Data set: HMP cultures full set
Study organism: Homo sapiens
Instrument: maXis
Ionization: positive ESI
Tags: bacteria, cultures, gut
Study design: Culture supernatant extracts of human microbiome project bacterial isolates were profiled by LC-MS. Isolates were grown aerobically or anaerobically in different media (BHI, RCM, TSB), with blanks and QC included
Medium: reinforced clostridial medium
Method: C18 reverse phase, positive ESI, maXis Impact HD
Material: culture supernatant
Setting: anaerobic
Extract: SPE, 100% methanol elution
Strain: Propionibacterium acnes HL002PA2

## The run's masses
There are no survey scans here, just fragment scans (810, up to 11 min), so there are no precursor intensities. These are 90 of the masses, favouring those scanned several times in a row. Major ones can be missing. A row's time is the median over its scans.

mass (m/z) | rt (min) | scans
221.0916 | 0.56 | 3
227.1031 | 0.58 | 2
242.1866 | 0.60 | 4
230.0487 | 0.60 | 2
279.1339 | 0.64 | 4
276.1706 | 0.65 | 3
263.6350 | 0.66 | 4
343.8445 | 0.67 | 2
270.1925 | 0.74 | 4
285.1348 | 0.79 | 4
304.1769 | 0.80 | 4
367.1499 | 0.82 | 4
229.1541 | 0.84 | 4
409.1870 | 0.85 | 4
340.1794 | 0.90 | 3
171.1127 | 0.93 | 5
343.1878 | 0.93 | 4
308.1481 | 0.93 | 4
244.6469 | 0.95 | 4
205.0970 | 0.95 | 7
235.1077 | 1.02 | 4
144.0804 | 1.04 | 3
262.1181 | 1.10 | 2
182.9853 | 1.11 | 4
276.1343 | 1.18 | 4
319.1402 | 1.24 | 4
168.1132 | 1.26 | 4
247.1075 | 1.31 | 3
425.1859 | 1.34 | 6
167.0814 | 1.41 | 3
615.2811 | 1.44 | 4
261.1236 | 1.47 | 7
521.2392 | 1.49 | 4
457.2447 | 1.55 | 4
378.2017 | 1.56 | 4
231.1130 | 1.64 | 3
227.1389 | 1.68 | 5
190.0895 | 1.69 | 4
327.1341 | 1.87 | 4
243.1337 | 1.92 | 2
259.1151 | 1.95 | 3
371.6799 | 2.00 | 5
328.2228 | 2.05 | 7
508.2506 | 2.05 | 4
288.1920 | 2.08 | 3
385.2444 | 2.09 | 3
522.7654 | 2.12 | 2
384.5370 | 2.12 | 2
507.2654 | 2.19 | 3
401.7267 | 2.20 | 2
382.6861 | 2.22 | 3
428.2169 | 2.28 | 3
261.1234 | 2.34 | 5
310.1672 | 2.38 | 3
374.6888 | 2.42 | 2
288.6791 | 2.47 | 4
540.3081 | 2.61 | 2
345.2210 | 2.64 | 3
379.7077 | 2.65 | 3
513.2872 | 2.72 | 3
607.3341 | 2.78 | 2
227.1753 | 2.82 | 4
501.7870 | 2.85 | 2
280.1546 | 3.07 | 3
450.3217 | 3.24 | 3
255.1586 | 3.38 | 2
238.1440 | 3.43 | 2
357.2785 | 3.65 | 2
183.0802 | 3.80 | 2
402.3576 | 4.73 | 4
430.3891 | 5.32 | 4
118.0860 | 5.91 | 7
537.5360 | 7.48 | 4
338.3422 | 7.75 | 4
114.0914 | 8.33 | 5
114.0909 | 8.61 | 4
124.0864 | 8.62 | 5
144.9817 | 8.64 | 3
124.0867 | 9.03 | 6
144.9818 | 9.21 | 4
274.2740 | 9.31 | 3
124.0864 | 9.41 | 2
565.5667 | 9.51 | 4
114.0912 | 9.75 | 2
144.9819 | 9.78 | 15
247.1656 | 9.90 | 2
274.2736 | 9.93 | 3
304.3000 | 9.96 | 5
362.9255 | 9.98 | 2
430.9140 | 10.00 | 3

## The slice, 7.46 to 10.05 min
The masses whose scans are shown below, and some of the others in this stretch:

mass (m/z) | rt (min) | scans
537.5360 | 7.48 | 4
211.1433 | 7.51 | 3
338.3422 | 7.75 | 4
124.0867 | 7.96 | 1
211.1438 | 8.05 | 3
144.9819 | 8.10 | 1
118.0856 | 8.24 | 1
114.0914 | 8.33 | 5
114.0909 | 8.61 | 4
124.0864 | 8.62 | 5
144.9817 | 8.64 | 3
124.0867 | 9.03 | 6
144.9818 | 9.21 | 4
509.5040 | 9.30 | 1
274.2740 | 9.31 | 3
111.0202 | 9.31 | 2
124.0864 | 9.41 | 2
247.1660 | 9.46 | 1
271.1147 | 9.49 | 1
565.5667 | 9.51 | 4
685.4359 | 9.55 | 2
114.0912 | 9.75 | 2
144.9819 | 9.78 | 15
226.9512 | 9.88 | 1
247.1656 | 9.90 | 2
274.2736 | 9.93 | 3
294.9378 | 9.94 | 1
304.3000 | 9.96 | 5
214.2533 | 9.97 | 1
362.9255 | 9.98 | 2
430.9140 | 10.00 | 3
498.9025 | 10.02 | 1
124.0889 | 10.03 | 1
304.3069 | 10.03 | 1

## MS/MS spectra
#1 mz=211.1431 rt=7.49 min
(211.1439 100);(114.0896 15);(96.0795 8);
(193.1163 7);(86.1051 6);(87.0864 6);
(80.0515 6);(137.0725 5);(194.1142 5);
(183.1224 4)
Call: Best ion formula, uncertain: C11H19N2O2+.

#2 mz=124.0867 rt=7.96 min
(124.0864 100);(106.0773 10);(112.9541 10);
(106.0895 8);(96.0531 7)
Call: C6H10N3+; most likely C6H9N3 as [M+H]+. No structure assigned.

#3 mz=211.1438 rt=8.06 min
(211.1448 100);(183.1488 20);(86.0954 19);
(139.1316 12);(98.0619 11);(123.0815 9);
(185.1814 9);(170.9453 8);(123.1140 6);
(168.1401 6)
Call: C11H19N2O2+; most likely C11H18N2O2 as [M+H]+. No structure assigned.

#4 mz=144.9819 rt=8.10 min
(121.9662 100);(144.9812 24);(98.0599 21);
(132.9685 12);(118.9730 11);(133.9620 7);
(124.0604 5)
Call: Best ion formula, uncertain: C5H2N2NaS+. A better scan would help confirm this. Much of the strong signal is not assigned to this ion.

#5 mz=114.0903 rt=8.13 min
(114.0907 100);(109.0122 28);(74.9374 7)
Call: Composition C6H12NO+; not identified further. A better scan would help confirm this.

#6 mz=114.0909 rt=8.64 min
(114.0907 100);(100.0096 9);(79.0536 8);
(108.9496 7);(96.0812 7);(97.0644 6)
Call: Composition C6H12NO+; not identified further. Possibly formed in the source. Confidence 1.00.
Peak assignments: 79.0536 C6H7+ | 96.0812 C6H10N+ | 97.0644 C6H9O+ | 114.0907 precursor

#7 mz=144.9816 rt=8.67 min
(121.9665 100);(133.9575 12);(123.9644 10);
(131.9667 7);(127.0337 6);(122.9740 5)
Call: Likely inorganic or metal-containing ion. Confidence 0.80.

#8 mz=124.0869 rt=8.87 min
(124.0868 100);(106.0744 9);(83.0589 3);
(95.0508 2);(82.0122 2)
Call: Best ion formula, uncertain: C6H10N3+.

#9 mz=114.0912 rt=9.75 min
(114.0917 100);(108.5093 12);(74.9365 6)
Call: Composition C6H12NO+; not identified further. A better scan would help confirm this.

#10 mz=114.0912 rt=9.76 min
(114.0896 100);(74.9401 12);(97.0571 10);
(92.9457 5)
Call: Composition C6H12NO+; not identified further.

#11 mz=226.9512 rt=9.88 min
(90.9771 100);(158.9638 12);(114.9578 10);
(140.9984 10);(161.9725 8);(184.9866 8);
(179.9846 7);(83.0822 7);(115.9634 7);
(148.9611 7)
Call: Likely salt cluster ion. A better scan would help confirm this. Confidence 0.95.

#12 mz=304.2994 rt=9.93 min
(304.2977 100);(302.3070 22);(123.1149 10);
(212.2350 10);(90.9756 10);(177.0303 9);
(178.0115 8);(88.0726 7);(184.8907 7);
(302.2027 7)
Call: Best ion formula, uncertain: C21H38N+.

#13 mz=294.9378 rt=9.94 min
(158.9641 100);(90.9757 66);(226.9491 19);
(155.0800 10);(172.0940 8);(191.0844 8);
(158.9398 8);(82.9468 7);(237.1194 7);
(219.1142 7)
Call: Likely salt cluster ion. Confidence 0.80.

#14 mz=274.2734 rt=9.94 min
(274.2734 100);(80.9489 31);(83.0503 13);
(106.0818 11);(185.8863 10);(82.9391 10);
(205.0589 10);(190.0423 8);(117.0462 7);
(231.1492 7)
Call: Best ion formula, uncertain: C16H36NO2+.

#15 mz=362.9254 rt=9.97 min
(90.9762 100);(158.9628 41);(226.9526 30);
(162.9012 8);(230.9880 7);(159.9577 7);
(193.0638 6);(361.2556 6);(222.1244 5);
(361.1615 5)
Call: Likely salt cluster ion. Confidence 0.80.

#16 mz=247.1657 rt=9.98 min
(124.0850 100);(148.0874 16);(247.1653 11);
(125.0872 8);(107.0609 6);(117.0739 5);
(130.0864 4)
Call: Best ion formula, uncertain: C12H19N6+. A better scan would help confirm this. Much of the strong signal is not assigned to this ion.

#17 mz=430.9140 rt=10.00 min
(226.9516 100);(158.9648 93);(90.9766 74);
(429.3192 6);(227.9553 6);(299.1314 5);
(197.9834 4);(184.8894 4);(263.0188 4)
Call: Likely salt cluster ion. Confidence 0.84.

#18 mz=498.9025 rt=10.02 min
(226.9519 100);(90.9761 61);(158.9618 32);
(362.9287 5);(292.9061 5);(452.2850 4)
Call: Likely salt cluster ion. Confidence 0.96.

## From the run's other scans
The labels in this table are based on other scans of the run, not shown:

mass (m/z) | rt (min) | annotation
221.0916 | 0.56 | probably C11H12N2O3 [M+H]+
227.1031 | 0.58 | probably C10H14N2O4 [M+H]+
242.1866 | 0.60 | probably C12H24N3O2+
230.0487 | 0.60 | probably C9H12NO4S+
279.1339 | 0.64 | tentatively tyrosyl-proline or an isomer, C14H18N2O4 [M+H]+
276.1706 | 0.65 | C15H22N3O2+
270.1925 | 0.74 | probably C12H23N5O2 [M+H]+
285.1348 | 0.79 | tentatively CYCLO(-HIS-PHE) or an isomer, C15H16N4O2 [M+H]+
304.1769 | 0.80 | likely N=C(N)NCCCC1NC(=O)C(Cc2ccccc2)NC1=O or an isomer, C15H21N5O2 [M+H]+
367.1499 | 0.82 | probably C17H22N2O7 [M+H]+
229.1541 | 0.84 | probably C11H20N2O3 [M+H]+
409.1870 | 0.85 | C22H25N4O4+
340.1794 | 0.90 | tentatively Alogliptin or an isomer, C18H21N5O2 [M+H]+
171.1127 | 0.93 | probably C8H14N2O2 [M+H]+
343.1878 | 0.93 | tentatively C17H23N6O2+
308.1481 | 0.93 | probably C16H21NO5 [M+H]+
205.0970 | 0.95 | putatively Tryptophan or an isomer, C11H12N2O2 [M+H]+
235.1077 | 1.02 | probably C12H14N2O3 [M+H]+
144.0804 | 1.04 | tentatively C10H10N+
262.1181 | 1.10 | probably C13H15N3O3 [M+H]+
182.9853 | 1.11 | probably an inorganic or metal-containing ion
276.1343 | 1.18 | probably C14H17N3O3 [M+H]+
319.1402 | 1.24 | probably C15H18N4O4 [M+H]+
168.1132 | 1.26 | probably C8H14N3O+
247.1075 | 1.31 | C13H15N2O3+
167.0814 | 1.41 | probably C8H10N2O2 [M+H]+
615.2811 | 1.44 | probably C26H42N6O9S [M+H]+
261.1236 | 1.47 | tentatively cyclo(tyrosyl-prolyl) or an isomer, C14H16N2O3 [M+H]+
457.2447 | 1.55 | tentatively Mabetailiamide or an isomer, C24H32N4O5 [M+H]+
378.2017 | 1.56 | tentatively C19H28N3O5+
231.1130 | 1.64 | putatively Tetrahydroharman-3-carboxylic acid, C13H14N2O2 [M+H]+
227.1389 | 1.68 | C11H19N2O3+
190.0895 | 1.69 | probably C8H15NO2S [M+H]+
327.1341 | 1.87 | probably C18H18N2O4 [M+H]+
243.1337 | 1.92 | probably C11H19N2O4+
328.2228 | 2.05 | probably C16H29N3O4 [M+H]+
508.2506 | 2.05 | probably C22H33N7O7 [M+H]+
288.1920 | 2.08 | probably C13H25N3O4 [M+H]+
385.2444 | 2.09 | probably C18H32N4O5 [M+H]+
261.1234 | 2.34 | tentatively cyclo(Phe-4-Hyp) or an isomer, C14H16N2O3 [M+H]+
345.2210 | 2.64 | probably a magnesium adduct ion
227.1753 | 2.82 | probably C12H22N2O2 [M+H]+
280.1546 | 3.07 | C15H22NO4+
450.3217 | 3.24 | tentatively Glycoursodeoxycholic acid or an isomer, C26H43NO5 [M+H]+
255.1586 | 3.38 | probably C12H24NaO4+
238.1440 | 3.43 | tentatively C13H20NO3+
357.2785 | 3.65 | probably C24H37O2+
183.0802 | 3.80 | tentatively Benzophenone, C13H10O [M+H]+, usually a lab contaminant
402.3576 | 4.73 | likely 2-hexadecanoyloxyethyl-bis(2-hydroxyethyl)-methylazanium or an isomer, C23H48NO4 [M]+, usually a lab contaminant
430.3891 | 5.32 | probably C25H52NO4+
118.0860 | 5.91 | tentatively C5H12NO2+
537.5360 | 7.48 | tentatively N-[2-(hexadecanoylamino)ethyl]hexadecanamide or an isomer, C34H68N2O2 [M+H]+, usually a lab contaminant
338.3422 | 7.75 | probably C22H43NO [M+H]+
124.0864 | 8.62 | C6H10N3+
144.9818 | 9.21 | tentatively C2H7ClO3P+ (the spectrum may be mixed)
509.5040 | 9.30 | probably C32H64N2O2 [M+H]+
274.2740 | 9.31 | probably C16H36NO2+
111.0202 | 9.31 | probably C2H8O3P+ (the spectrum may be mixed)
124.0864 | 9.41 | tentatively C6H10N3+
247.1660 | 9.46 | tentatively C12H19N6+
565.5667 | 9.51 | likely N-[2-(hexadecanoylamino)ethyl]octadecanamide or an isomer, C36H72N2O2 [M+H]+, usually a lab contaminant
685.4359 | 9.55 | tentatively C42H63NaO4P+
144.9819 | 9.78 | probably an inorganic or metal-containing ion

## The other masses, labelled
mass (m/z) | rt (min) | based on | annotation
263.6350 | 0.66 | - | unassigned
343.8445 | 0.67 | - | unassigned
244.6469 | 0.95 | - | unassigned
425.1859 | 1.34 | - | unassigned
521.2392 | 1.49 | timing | probably [2M+H]+ of the molecule that gives 261.1236 (tentatively cyclo(tyrosyl-prolyl) or an isomer)
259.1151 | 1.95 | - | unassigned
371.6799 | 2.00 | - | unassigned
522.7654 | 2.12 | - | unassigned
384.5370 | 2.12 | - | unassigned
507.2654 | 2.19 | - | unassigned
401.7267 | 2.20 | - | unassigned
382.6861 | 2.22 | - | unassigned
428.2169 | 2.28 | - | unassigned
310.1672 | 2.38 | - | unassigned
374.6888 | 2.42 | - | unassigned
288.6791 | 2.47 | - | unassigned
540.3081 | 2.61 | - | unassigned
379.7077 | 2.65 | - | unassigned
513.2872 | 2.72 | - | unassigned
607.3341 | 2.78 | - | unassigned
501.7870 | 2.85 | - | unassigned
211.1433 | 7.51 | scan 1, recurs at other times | tentatively C11H19N2O2+ (perhaps background, or a peak's tail)
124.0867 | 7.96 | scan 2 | probably C6H9N3 [M+H]+
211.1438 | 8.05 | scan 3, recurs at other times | probably C11H18N2O2 [M+H]+ (perhaps background, or a peak's tail)
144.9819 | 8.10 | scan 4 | tentatively C5H2N2NaS+ (the spectrum may be mixed)
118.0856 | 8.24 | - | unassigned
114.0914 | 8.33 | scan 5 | probably C6H12NO+
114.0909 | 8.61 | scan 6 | C6H12NO+
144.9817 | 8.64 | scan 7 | probably an inorganic or metal-containing ion
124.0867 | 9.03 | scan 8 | tentatively C6H10N3+
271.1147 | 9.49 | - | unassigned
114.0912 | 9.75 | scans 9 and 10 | probably C6H12NO+
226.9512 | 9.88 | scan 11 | probably a salt cluster ion
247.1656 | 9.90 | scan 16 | tentatively C12H19N6+ (the spectrum may be mixed)
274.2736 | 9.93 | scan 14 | tentatively C16H36NO2+
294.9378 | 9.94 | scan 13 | probably a salt cluster ion
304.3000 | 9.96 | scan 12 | tentatively C21H38N+
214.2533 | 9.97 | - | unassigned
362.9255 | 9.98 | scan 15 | probably a salt cluster ion
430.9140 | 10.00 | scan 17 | probably a salt cluster ion
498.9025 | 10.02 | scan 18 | probably a salt cluster ion
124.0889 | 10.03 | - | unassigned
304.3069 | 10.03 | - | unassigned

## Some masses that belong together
- At 1.47 min, 2 masses probably come from one molecule, tentatively cyclo(tyrosyl-prolyl) or an isomer (C14H16N2O3): 261.1236 [M+H]+ and 521.2392 [2M+H]+.